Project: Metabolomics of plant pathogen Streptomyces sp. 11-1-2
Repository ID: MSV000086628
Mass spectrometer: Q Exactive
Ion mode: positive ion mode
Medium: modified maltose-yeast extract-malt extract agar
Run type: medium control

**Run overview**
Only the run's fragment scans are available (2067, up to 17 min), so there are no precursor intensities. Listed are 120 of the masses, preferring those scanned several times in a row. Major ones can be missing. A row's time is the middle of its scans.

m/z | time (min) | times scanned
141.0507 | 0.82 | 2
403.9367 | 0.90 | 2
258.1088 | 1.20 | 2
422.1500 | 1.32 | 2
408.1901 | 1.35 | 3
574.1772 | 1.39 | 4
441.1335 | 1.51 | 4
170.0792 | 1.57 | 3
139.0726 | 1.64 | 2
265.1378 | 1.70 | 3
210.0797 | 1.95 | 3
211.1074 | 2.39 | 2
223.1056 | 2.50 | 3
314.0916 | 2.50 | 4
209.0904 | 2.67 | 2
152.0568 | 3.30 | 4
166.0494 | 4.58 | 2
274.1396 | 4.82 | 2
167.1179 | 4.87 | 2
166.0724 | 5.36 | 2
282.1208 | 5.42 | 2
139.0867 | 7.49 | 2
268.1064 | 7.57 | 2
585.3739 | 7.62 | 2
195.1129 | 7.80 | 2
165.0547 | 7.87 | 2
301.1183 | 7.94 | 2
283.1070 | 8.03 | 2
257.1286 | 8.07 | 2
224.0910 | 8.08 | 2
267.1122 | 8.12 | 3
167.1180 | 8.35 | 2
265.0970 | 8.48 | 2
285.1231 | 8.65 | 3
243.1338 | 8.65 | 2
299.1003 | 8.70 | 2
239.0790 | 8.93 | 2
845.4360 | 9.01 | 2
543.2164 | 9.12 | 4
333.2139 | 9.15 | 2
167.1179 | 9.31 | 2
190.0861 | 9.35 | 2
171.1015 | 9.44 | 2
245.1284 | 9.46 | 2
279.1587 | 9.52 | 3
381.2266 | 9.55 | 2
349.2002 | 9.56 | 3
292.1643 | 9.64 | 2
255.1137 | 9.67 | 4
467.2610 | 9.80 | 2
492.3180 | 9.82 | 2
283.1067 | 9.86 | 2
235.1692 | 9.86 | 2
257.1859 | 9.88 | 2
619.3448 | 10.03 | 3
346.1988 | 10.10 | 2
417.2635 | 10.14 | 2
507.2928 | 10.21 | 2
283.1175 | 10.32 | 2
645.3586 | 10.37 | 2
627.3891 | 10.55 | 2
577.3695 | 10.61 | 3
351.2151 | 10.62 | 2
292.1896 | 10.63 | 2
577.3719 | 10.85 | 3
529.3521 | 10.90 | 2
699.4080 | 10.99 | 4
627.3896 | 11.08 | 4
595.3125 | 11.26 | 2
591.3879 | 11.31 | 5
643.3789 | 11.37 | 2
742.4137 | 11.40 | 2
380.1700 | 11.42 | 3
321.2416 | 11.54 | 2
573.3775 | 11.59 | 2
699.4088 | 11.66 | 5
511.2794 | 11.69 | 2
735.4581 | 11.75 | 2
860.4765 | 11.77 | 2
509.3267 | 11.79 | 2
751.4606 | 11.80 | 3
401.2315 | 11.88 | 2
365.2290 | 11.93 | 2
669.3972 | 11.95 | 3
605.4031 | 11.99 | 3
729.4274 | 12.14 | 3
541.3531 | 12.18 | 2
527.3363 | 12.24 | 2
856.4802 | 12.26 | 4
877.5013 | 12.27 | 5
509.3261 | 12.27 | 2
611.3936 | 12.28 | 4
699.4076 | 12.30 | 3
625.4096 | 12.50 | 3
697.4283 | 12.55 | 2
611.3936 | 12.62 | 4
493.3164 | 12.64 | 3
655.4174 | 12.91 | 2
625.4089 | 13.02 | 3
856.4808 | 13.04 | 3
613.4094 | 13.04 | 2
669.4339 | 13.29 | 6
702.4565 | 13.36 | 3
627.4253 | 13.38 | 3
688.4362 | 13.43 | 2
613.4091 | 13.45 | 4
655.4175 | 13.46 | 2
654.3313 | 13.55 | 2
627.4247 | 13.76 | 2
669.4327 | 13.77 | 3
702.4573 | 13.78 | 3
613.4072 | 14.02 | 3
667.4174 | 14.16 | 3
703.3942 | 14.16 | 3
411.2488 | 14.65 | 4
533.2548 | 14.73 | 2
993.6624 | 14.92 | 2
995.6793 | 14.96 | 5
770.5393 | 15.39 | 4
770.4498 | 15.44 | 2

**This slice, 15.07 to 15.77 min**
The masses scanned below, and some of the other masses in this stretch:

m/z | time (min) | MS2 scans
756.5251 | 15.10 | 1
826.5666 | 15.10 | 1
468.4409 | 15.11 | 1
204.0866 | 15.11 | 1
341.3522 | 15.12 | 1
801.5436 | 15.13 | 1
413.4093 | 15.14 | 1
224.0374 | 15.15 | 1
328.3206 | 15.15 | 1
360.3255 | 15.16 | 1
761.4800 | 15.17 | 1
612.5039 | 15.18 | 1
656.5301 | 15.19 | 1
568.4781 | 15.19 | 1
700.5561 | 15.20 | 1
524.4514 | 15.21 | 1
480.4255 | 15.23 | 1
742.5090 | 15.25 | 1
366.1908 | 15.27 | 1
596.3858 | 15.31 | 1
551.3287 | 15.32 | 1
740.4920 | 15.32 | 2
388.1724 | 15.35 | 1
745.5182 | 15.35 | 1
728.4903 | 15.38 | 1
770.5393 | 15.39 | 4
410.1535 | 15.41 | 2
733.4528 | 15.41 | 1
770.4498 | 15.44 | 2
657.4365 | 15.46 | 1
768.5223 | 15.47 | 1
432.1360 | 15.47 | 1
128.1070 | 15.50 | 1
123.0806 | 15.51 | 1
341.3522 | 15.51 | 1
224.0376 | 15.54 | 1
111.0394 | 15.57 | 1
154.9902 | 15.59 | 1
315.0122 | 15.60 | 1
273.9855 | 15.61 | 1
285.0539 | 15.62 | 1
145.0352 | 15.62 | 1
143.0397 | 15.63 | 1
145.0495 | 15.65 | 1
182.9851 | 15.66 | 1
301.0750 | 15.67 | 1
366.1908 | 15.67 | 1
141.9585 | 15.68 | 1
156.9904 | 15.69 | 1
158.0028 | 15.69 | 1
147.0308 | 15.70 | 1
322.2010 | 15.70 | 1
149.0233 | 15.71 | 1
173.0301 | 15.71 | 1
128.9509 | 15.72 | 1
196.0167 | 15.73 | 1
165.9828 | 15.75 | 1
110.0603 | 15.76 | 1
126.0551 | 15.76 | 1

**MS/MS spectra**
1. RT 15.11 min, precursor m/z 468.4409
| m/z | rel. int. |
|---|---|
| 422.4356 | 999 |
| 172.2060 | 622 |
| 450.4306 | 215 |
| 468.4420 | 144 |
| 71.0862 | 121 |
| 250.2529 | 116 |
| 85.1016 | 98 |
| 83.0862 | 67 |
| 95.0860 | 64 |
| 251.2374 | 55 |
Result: C29H58NO3+; most likely C29H57NO3 as [M+H]+. No structure assigned. Class: Fatty Acyls.
Peaks:
- 468.4420 C29H58NO3+ (precursor)
- 450.4306 C29H56NO2+ (H2O lost)
- 422.4356 C28H56NO+ (CH2O2 lost)
- 251.2374 C17H31O+
- 250.2529 C17H32N+
- 172.2060 C11H26N+
- 95.0860 C7H11+
- 85.1016 C6H13+
- 83.0862 C6H11+
- 71.0862 C5H11+

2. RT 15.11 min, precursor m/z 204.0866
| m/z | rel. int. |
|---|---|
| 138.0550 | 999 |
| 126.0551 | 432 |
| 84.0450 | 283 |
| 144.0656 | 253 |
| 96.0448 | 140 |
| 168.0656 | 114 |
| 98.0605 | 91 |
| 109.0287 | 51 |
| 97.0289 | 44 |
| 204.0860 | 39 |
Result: [M+H-H2O]+, C8H15NO6, C1(N=C(C)O)C(O)OC(CO)C(O)C1O, N-acetylglucosamine [level 2] The isomer N-Acetyl-D-Mannosamine (CC(O)=NC(C=O)C(O)C(O)C(O)CO) fits about as well. (Organic oxygen compounds > Organooxygen compounds).
Peaks:
- 204.0860 C8H14NO5+ (precursor)
- 168.0656 C8H10NO3+ (2 H2O lost)
- 144.0656 C6H10NO3+ (C2H4O2 lost)
- 138.0550 C7H8NO2+
- 126.0551 C6H8NO2+ (C2H6O3 lost)
- 109.0287 C6H5O2+
- 98.0605 C5H8NO+ (C3H6O4 lost)
- 97.0289 C5H5O2+ (C3H9NO3 lost)
- 96.0448 C5H6NO+ (C3H8O4 lost)
- 84.0450 C4H6NO+ (C4H8O4 lost)

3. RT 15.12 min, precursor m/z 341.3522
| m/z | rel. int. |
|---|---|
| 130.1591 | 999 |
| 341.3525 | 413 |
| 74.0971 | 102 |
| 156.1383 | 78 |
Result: C21H45N2O+; most likely C21H44N2O as [M+H]+. No structure assigned. Class: Organic carbonic acids and derivatives.
Structure candidates for C21H44N2O [M+H]+, most likely first:
- 1,1-dibutyl-3-dodecylurea, CCCCCCCCCCCCNC(=O)N(CCCC)CCCC 48%
- something else 52%
Peaks:
- 341.3525 C21H45N2O+ (precursor)
- 156.1383 C9H18NO+ (C12H27N lost)
- 130.1591 C8H20N+
- 74.0971 C4H12N+

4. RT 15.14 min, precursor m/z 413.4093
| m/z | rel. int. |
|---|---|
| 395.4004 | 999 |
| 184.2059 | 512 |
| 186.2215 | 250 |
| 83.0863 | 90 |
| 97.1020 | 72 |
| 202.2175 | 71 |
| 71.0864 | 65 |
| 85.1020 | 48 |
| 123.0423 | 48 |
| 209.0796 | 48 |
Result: Precursor loses H2O to 395.4004. Formula candidates: C25H53N2O2+, score 0.84. If right, neutral C25H52N2O2, [M+H]+. Assuming C25H53N2O2+: assigned ions: 395.4004 C25H51N2O+, 202.2175 C12H28NO+, 186.2215 C12H28N+, 184.2059 C12H26N+, 97.1020 C7H13+, 85.1020 C6H13+, 83.0863 C6H11+, 71.0864 C5H11+. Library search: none.

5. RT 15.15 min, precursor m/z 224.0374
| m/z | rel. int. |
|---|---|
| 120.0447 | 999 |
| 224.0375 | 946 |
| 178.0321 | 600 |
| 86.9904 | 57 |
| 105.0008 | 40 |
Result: [M+H]+ of C10H9NO3S; probably Dihydroaeruginoic acid, O=C(O)C1CSC(c2ccccc2O)=N1 or a near isomer. Class: Carboxylic acids and derivatives.
Structure candidates for C10H9NO3S [M+H]+, most likely first:
- Dihydroaeruginoic acid, O=C(O)C1CSC(c2ccccc2O)=N1 47%
- something else 53%
Peaks:
- 224.0375 C10H10NO3S+ (precursor)
- 178.0321 C9H8NOS+ (CH2O2 lost)
- 120.0447 C7H6NO+ (C3H4O2S lost)
- 105.0008 C3H5O2S+ (C7H5NO lost)
- 86.9904 C3H3OS+ (C7H7NO2 lost)

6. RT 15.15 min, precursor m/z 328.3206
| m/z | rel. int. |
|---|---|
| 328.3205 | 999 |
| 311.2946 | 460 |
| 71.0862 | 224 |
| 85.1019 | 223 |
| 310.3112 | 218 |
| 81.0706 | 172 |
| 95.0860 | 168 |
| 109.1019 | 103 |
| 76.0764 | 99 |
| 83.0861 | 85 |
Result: [M+H]+ of C20H41NO2; probably NAE 18:0, CCCCCCCCCCCCCCCCCC(=O)NCCO or a near isomer. Class: Organonitrogen compounds.
Peaks:
- 328.3205 C20H42NO2+ (precursor)
- 311.2946 C20H39O2+ (NH3 lost)
- 310.3112 C20H40NO+ (H2O lost)
- 109.1019 C8H13+
- 95.0860 C7H11+
- 85.1019 C6H13+
- 83.0861 C6H11+
- 81.0706 C6H9+
- 76.0764 C3H10NO+
- 71.0862 C5H11+

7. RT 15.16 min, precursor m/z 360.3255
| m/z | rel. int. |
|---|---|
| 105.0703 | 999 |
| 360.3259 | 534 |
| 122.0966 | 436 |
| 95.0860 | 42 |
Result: C24H42NO+; most likely C24H41NO as [M+H]+. No structure assigned. Class: Fatty Acyls.
Peaks:
- 360.3259 C24H42NO+ (precursor)
- 122.0966 C8H12N+
- 105.0703 C8H9+
- 95.0860 C7H11+

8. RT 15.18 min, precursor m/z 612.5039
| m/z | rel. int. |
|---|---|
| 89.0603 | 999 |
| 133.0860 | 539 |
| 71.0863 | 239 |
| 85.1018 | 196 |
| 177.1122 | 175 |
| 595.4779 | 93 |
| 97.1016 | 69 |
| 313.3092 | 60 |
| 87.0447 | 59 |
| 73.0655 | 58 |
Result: Tentatively CCCCCCCCCCCCCCCCOCCOCCOCCOCCOCCOCCOCCOCCO or a related isomer (C32H66O9, [M+NH4]+). Class: Organooxygen compounds.
Peaks:
- 595.4779 C32H67O9+ (NH3 lost)
- 97.1016 C7H13+
- 87.0447 C4H7O2+
- 85.1018 C6H13+
- 73.0655 C4H9O+
- 71.0863 C5H11+

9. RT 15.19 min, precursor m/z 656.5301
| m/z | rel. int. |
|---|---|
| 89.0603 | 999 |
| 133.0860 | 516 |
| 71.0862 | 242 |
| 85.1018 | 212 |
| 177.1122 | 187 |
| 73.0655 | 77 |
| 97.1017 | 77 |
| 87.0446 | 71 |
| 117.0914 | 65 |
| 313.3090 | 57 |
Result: Tentatively CCCCCCCCCCCCCCCCOCCOCCOCCOCCOCCOCCOCCOCCOCCO or a related isomer (C34H70O10, [M+NH4]+). Class: Organooxygen compounds.
Peaks:
- 117.0914 C6H13O2+
- 97.1017 C7H13+
- 87.0446 C4H7O2+
- 85.1018 C6H13+
- 73.0655 C4H9O+
- 71.0862 C5H11+

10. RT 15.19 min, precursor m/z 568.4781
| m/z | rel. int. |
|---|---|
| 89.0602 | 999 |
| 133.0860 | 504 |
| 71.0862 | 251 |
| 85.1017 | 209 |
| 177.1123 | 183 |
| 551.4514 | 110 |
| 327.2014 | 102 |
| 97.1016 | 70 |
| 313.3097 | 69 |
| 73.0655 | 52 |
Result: Tentatively CCCCCCCCCCCCCCCCOCCOCCOCCOCCOCCOCCOCCO or a related isomer (C30H62O8, [M+NH4]+). Class: Organooxygen compounds.
Peaks:
- 551.4514 C30H63O8+ (NH3 lost)
- 327.2014 C14H31O8+
- 97.1016 C7H13+
- 85.1017 C6H13+
- 73.0655 C4H9O+
- 71.0862 C5H11+

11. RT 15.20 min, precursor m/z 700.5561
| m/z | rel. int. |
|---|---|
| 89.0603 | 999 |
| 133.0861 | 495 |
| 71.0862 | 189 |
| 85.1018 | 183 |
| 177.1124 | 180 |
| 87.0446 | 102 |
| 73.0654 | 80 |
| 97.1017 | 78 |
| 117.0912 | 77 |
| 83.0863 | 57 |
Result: C36H78NO11+; most likely C36H74O11 as [M+NH4]+. No structure assigned. Class: Organooxygen compounds.
Structure candidates for C36H74O11 [M+NH4]+, most likely first:
- CCCCCCCCCCCCCCCCOCCOCCOCCOCCOCCOCCOCCOCCOCCOCCO 50%
- something else 50%
Peaks:
- 177.1124 C8H17O4+
- 133.0861 C6H13O3+
- 117.0912 C6H13O2+
- 97.1017 C7H13+
- 89.0603 C4H9O2+
- 87.0446 C4H7O2+
- 85.1018 C6H13+
- 83.0863 C6H11+
- 73.0654 C4H9O+
- 71.0862 C5H11+

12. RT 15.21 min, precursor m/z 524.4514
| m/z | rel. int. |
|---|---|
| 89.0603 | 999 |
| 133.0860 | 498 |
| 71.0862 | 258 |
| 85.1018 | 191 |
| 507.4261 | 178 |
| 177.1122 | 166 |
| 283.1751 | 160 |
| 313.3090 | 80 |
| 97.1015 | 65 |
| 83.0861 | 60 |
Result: Tentatively CCCCCCCCCCCCCCCCOCCOCCOCCOCCOCCOCCO or a related isomer (C28H58O7, [M+NH4]+). Class: Organooxygen compounds.
Peaks:
- 507.4261 C28H59O7+ (NH3 lost)
- 283.1751 C12H27O7+
- 97.1015 C7H13+
- 85.1018 C6H13+
- 83.0861 C6H11+
- 71.0862 C5H11+

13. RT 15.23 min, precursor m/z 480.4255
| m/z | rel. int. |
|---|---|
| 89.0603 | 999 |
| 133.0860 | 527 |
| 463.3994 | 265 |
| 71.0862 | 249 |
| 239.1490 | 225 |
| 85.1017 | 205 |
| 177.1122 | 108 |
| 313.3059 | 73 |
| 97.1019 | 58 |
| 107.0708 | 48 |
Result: C26H58NO6+; most likely C26H54O6 as [M+NH4]+. No structure assigned. Class: Organooxygen compounds.
Structure candidates for C26H54O6 [M+NH4]+, most likely first:
- 2-[2-[2-[2-(2-hexadecoxyethoxy)ethoxy]ethoxy]ethoxy]ethanol, CCCCCCCCCCCCCCCCOCCOCCOCCOCCOCCO 48%
- something else 52%
Peaks:
- 463.3994 C26H55O6+ (NH3 lost)
- 239.1490 C10H23O6+
- 107.0708 C4H11O3+
- 97.1019 C7H13+
- 85.1017 C6H13+
- 71.0862 C5H11+

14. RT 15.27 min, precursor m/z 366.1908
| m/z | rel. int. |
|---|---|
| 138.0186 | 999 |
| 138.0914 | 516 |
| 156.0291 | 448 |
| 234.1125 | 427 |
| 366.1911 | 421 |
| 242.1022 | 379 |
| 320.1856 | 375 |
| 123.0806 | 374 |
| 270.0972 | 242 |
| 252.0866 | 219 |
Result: Tentatively Harzianic acid, CCCC=CC=CC(O)=C1C(=O)C(CC(O)(C(=O)O)C(C)C)N(C)C1=O or a related isomer (C19H27NO6, [M+H]+).
Structure candidates for C19H27NO6 [M+H]+, most likely first:
- Harzianic acid, CCCC=CC=CC(O)=C1C(=O)C(CC(O)(C(=O)O)C(C)C)N(C)C1=O 36%
- something else 64%
Peaks:
- 366.1911 C19H28NO6+ (precursor)
- 320.1856 C18H26NO4+ (CH2O2 lost)
- 270.0972 C12H16NO6+ (C7H12 lost)
- 252.0866 C12H14NO5+ (C7H14O lost)
- 242.1022 C11H16NO5+ (C8H12O lost)
- 234.1125 C13H16NO3+ (C6H12O3 lost)
- 156.0291 C6H6NO4+
- 138.0914 C8H12NO+
- 138.0186 C6H4NO3+
- 123.0806 C8H11O+

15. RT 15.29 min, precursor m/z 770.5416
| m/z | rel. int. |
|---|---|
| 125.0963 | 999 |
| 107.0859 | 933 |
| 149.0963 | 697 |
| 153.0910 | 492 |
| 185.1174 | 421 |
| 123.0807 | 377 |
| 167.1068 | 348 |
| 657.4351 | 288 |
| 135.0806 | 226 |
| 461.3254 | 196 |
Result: C42H76NO11+; most likely C42H72O11 as [M+NH4]+. No structure assigned.
Peaks:
- 657.4351 C39H61O8+
- 461.3254 C28H45O5+
- 185.1174 C10H17O3+
- 167.1068 C10H15O2+
- 153.0910 C9H13O2+
- 149.0963 C10H13O+
- 135.0806 C9H11O+
- 125.0963 C8H13O+
- 123.0807 C8H11O+
- 107.0859 C8H11+

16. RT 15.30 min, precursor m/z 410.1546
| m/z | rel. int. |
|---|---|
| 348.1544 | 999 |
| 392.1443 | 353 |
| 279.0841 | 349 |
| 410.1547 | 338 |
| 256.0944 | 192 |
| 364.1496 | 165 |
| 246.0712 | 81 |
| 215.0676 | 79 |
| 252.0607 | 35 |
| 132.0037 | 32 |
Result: Precursor loses H2O to 392.1443, CH2O2 to 364.1496. Formula: undetermined. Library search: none.

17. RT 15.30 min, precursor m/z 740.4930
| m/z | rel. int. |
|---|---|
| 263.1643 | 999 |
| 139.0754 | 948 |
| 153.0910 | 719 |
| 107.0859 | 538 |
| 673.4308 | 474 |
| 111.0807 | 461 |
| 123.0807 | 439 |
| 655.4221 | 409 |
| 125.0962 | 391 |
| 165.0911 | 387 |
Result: C40H70NO11+; most likely C40H66O11 as [M+NH4]+. No structure assigned.
Peaks:
- 673.4308 C39H61O9+
- 655.4221 C39H59O8+
- 263.1643 C16H23O3+
- 165.0911 C10H13O2+
- 153.0910 C9H13O2+
- 139.0754 C8H11O2+
- 125.0962 C8H13O+
- 123.0807 C8H11O+
- 111.0807 C7H11O+
- 107.0859 C8H11+

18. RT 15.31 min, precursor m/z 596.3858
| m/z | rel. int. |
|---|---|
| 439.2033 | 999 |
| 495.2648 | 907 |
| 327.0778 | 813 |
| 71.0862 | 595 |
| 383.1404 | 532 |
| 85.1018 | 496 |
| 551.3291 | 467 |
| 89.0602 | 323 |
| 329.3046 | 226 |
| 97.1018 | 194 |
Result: Precursor loses C2H7N to 551.3291. Fragments with one fitting formula: 97.1018 C7H13+, 89.0602 C4H9O2+, 85.1018 C6H13+, 71.0862 C5H11+. Often a marker: 89.0602 (polyethylene glycol unit); isomers are possible. Formula: undetermined. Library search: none.

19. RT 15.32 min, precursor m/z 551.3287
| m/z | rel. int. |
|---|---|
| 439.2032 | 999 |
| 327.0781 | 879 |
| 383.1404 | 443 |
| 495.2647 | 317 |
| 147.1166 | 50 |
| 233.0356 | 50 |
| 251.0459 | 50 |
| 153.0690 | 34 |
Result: [M+H]+ of C34H47O4P; best candidate, uncertain: bis(2,4-ditert-butylphenyl) phenyl phosphate, CC(C)(C)c1ccc(OP(=O)(Oc2ccccc2)Oc2ccc(C(C)(C)C)cc2C(C)(C)C)c(C(C)(C)C)c1. Class: Organic phosphoric acids and derivatives.
Structure candidates for C34H47O4P [M+H]+, most likely first:
- bis(2,4-ditert-butylphenyl) phenyl phosphate, CC(C)(C)c1ccc(OP(=O)(Oc2ccccc2)Oc2ccc(C(C)(C)C)cc2C(C)(C)C)c(C(C)(C)C)c1 54%
- something else 46%
Peaks:
- 439.2032 C26H32O4P+ (C8H16 lost)
- 383.1404 C22H24O4P+ (C12H24 lost)
- 327.0781 C18H16O4P+
- 147.1166 C11H15+

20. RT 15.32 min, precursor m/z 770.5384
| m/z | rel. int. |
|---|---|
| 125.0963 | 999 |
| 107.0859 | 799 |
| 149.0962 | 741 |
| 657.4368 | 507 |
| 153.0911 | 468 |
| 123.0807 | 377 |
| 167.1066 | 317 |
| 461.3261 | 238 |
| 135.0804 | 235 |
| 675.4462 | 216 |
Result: C42H76NO11+; most likely C42H72O11 as [M+NH4]+. No structure assigned.
Peaks:
- 675.4462 C39H63O9+
- 657.4368 C39H61O8+
- 461.3261 C28H45O5+
- 167.1066 C10H15O2+
- 153.0911 C9H13O2+
- 149.0962 C10H13O+
- 135.0804 C9H11O+
- 125.0963 C8H13O+
- 123.0807 C8H11O+
- 107.0859 C8H11+

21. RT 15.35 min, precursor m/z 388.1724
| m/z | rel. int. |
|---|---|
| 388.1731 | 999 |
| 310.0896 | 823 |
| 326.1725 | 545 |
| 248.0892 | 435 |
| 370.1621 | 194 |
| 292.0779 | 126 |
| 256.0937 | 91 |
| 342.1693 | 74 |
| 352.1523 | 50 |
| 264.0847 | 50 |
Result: Appears at about the same time as scan 14, and the two masses fit one molecule, C19H27NO6, as [M+H]+ there and [M+Na]+ here. That would make the ion C19H27NNaO6+.
Peaks:
- 388.1731 C19H27NNaO6+ (precursor)
- 370.1621 C19H25NNaO5+ (H2O lost)
- 342.1693 C18H25NNaO4+ (CH2O2 lost)
- 326.1725 C18H25NNaO3+ (CH2O3 lost)
- 264.0847 C11H15NNaO5+ (C8H12O lost)
- 256.0937 C12H16O6+•
- 248.0892 C11H15NNaO4+ (C8H12O2 lost)

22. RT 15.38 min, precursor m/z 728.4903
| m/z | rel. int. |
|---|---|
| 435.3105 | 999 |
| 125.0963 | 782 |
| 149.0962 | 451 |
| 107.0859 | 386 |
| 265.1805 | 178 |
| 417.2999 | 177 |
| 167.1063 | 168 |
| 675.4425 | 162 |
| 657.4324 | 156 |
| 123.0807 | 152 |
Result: C39H70NO11+; most likely C39H66O11 as [M+NH4]+. No structure assigned.
Structure candidates for C39H66O11 [M+NH4]+, most likely first:
- O-Demethylabierixin, CC(=CC(C)C(=O)O)CCC(O)CC1CC(O)C(C)C2(O1)OC(C)(C1CCC(C)(C3OC(C4OC(O)(CO)C(C)CC4C)CC3C)O1)CC2C 7%
- CC1CC(C)C(O)(CO)OC1C1CC(C)C(C2(C)CCC(C3(C)CC(C)C4(OC(CC5CCC(C)C(C(C)C(=O)O)O5)CC(O)C4C)O3)O2)O1 (in silico) 4%
- C=CCOC(=O)C(C)C(OC)C(C)C1OC2(CCC(C)(C3CCC(CC)(C4OC(C5OC(O)(CO)C(C)CC5C)CC4C)O3)O2)CC(O)C1C 3%
- something else 86%
Peaks:
- 435.3105 C26H43O5+
- 417.2999 C26H41O4+
- 265.1805 C16H25O3+
- 167.1063 C10H15O2+
- 149.0962 C10H13O+
- 125.0963 C8H13O+
- 123.0807 C8H11O+
- 107.0859 C8H11+

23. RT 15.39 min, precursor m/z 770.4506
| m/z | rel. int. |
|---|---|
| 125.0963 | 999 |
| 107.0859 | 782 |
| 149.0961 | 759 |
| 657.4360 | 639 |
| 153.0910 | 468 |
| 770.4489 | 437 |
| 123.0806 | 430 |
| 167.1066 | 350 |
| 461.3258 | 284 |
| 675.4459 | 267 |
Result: Fragments with one fitting formula: 149.0961 C10H13O+, 125.0963 C8H13O+, 123.0806 C8H11O+, 107.0859 C8H11+. Formula: undetermined. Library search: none.

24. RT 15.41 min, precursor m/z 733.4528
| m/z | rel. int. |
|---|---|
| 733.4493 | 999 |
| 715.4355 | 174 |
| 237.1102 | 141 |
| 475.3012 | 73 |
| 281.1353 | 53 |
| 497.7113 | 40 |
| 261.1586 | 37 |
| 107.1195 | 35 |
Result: Best ion formula, uncertain: C39H66NaO11+. Another ion of the same compound would help confirm this.

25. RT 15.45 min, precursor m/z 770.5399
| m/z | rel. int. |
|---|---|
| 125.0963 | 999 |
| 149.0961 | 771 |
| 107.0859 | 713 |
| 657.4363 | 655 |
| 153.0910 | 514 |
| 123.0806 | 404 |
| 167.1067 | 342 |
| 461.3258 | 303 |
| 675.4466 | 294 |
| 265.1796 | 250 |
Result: C42H76NO11+; most likely C42H72O11 as [M+NH4]+. No structure assigned.
Peaks:
- 675.4466 C39H63O9+
- 657.4363 C39H61O8+
- 461.3258 C28H45O5+
- 265.1796 C16H25O3+
- 167.1067 C10H15O2+
- 153.0910 C9H13O2+
- 149.0961 C10H13O+
- 125.0963 C8H13O+
- 123.0806 C8H11O+
- 107.0859 C8H11+

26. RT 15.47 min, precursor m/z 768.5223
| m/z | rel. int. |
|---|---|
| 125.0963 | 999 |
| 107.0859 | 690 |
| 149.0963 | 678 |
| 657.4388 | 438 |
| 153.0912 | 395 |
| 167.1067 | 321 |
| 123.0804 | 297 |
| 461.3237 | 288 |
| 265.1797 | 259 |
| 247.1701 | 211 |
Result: Fragments with one fitting formula: 149.0963 C10H13O+, 125.0963 C8H13O+, 123.0804 C8H11O+, 107.0859 C8H11+. Formula: undetermined. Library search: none.

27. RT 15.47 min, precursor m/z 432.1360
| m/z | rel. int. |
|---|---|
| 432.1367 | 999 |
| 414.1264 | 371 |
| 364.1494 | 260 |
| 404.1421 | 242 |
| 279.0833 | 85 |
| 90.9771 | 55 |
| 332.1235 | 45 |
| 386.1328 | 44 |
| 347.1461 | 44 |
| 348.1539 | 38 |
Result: Precursor loses H2O to 414.1264, CO to 404.1421. Formula: undetermined. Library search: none.

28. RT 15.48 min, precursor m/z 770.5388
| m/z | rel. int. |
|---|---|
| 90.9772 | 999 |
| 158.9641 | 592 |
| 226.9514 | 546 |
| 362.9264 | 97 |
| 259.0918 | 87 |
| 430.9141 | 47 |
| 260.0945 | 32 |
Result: Best ion formula, uncertain: C42H76NO11+. A better scan would help confirm this. Some main peaks are unassigned, so the spectrum may be mixed.

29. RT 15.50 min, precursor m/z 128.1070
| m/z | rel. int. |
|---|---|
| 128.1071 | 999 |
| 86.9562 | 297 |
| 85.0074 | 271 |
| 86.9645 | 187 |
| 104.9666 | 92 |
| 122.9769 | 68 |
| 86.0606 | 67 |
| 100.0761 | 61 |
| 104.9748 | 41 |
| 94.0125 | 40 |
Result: Best ion formula, uncertain: C7H14NO+.

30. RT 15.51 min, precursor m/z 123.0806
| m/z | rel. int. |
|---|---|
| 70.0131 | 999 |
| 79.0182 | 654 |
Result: C8H11O+; most likely C8H10O as [M+H]+. No structure assigned. Some main peaks are unassigned, so the spectrum may be mixed.

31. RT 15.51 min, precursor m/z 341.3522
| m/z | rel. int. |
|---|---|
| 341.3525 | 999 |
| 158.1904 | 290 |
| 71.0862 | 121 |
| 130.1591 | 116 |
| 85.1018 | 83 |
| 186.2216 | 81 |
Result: C21H45N2O+; most likely C21H44N2O as [M+H]+. No structure assigned.
Peaks:
- 341.3525 C21H45N2O+ (precursor)
- 186.2216 C12H28N+ (C9H17NO lost)
- 158.1904 C10H24N+ (C11H21NO lost)
- 130.1591 C8H20N+
- 85.1018 C6H13+
- 71.0862 C5H11+

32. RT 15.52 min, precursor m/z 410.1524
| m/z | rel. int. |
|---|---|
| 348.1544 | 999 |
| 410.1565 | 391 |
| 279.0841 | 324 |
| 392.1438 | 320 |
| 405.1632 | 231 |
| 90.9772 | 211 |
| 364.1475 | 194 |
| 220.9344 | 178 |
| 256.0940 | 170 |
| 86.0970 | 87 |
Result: Precursor loses CH2O2 to 364.1475. Fragments with one fitting formula: 86.0970 C5H12N+. Formula candidates: C22H24N3O3S+, score 0.18. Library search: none.

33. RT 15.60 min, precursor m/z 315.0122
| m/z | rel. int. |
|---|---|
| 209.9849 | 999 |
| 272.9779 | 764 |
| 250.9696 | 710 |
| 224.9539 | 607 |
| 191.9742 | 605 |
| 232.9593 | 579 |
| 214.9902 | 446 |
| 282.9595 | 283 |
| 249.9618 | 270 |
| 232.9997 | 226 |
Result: Likely inorganic or metal-containing ion.

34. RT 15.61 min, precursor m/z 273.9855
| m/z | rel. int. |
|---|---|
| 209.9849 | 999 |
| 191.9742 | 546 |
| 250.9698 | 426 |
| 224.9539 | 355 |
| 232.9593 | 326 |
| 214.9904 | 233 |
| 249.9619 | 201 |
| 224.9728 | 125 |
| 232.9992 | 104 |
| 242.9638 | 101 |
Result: Likely inorganic or metal-containing ion.

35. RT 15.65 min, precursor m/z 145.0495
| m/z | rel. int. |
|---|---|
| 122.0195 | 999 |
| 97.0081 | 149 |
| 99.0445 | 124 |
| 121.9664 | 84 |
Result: Ion formula C6H9O4+; adduct and structure open. Some main peaks are unassigned, so the spectrum may be mixed.

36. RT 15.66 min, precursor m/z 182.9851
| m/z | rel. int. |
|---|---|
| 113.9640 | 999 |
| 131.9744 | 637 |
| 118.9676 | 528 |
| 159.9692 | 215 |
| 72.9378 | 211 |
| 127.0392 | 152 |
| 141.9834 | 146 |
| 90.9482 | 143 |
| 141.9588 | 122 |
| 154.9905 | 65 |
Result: Likely inorganic or metal-containing ion.

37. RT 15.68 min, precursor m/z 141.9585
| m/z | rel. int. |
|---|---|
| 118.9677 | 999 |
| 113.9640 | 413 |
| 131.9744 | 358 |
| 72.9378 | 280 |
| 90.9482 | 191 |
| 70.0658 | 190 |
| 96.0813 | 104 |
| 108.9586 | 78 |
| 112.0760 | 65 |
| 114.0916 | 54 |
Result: Probably not a sample metabolite as such: chromium adduct ion, CrC2H4NO3+.

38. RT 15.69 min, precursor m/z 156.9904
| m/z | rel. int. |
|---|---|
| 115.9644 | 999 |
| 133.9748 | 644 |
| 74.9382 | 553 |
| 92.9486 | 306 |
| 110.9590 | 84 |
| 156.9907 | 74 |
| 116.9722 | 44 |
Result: Likely inorganic or metal-containing ion.

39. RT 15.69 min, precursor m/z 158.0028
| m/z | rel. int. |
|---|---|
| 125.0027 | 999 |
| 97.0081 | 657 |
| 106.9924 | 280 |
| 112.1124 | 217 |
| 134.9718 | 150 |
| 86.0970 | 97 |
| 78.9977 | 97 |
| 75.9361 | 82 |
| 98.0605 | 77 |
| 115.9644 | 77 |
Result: Formula: undetermined. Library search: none.

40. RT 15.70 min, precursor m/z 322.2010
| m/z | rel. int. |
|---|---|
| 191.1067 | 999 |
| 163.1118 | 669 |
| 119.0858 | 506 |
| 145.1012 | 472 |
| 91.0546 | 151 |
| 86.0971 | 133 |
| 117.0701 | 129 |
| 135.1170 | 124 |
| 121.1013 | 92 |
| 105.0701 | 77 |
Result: Putatively CFA-L-isoleucine (C18H27NO4, [M+H]+): CCC1C=C(C(=O)NC(C(=O)O)C(C)CC)C2CCC(=O)C2C1 The spectrum does not separate it from CCC1CC2C(=O)CCC2C(C(=O)N=C(C(=O)O)C(C)CC)C1. Compound class: Organic acids and derivatives > Carboxylic acids and derivatives.
Peaks:
- 191.1067 C12H15O2+ (C6H13NO2 lost)
- 163.1118 C11H15O+ (C7H13NO3 lost)
- 145.1012 C11H13+ (C7H15NO4 lost)
- 135.1170 C10H15+ (C8H13NO4 lost)
- 121.1013 C9H13+
- 119.0858 C9H11+
- 117.0701 C9H9+
- 105.0701 C8H9+
- 91.0546 C7H7+
- 86.0971 C5H12N+

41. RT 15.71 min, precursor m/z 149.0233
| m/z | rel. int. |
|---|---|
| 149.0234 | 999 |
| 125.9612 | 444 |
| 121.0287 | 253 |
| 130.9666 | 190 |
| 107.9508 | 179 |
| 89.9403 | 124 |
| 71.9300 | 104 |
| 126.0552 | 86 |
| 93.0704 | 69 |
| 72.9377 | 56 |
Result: Likely inorganic or metal-containing ion.

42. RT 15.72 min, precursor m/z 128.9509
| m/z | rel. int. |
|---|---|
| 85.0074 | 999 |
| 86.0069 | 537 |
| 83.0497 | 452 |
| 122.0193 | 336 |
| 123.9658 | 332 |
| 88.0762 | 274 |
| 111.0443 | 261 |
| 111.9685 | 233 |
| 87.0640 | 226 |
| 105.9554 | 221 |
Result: Formula: undetermined. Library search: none.

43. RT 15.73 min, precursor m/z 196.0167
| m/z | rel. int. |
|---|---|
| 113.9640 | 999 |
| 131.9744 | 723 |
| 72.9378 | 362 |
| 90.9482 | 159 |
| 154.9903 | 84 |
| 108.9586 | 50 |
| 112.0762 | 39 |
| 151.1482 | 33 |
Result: Likely inorganic or metal-containing ion.

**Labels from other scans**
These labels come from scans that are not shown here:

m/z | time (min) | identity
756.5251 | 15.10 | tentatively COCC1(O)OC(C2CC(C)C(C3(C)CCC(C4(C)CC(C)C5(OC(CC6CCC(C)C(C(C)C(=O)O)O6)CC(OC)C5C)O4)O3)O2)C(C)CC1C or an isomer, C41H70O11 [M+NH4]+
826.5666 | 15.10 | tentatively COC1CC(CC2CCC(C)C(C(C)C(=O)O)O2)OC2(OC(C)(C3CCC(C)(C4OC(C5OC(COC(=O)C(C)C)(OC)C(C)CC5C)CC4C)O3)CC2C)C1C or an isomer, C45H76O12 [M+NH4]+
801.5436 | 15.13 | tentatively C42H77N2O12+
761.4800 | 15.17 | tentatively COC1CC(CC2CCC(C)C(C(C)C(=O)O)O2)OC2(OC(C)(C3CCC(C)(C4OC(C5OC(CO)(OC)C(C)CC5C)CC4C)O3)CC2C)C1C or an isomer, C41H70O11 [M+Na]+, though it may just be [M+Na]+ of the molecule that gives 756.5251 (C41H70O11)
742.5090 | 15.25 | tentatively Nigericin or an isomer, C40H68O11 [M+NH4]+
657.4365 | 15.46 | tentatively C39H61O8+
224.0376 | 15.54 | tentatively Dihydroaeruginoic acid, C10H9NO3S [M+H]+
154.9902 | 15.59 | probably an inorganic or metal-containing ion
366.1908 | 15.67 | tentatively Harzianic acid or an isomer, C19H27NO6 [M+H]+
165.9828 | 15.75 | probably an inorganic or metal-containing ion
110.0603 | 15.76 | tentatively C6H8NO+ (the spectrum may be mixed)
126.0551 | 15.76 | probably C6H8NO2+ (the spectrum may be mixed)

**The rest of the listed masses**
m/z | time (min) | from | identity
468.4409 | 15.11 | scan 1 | probably C29H57NO3 [M+H]+
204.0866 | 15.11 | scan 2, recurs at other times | putatively N-acetylglucosamine or an isomer, C8H15NO6 [M+H-H2O]+ (perhaps background, or a peak's tail)
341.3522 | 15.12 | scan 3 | probably C21H44N2O [M+H]+
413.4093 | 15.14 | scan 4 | not assigned
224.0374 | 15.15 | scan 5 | likely Dihydroaeruginoic acid or an isomer, C10H9NO3S [M+H]+
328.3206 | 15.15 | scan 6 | likely NAE 18:0 or an isomer, C20H41NO2 [M+H]+
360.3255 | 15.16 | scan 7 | probably C24H41NO [M+H]+
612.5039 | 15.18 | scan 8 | tentatively CCCCCCCCCCCCCCCCOCCOCCOCCOCCOCCOCCOCCOCCO or an isomer, C32H66O9 [M+NH4]+, usually a lab contaminant
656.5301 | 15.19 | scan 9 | tentatively CCCCCCCCCCCCCCCCOCCOCCOCCOCCOCCOCCOCCOCCOCCO or an isomer, C34H70O10 [M+NH4]+, usually a lab contaminant
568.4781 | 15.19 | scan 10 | tentatively CCCCCCCCCCCCCCCCOCCOCCOCCOCCOCCOCCOCCO or an isomer, C30H62O8 [M+NH4]+, usually a lab contaminant
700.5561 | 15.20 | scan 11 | probably C36H74O11 [M+NH4]+, in a PEG-type series, so probably a contaminant
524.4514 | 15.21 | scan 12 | tentatively CCCCCCCCCCCCCCCCOCCOCCOCCOCCOCCOCCO or an isomer, C28H58O7 [M+NH4]+, usually a lab contaminant
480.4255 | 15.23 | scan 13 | probably C26H54O6 [M+NH4]+, in a PEG-type series, so probably a contaminant
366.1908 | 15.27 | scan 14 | tentatively Harzianic acid or an isomer, C19H27NO6 [M+H]+
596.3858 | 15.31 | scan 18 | not assigned
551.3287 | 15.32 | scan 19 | tentatively bis(2,4-ditert-butylphenyl) phenyl phosphate, C34H47O4P [M+H]+, usually a lab contaminant
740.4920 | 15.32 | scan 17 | probably C40H66O11 [M+NH4]+
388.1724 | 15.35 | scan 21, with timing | probably [M+Na]+ of the molecule that gives 366.1908 (tentatively Harzianic acid or an isomer)
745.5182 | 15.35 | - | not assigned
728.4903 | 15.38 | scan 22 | probably C39H66O11 [M+NH4]+
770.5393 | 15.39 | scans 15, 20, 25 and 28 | probably C42H72O11 [M+NH4]+
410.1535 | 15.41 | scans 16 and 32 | not assigned
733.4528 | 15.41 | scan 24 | tentatively C39H66NaO11+
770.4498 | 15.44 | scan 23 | not assigned
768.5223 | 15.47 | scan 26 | not assigned
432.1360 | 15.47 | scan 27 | not assigned
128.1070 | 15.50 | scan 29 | tentatively C7H14NO+
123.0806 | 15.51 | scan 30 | probably C8H10O [M+H]+ (the spectrum may be mixed)
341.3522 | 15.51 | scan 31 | probably C21H44N2O [M+H]+
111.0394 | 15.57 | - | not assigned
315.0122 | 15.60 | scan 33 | probably an inorganic or metal-containing ion
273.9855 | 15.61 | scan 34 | probably an inorganic or metal-containing ion
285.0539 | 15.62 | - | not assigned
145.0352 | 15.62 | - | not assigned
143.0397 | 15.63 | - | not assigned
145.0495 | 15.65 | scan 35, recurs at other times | probably C6H9O4+ (the spectrum may be mixed) (perhaps background, or a peak's tail)
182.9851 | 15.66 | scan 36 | probably an inorganic or metal-containing ion
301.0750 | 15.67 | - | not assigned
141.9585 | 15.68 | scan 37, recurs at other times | probably a chromium adduct ion (perhaps background, or a peak's tail)
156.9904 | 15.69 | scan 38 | probably an inorganic or metal-containing ion
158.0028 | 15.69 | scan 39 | not assigned
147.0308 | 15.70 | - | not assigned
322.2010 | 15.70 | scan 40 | putatively CFA-L-isoleucine or an isomer, C18H27NO4 [M+H]+
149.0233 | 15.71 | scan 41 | probably an inorganic or metal-containing ion
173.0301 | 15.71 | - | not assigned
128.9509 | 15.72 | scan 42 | not assigned
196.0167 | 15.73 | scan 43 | probably an inorganic or metal-containing ion

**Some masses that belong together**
- At 15.27 min, 2 masses probably come from one molecule, tentatively Harzianic acid or an isomer (C19H27NO6): 366.1908 [M+H]+ and 388.1724 [M+Na]+.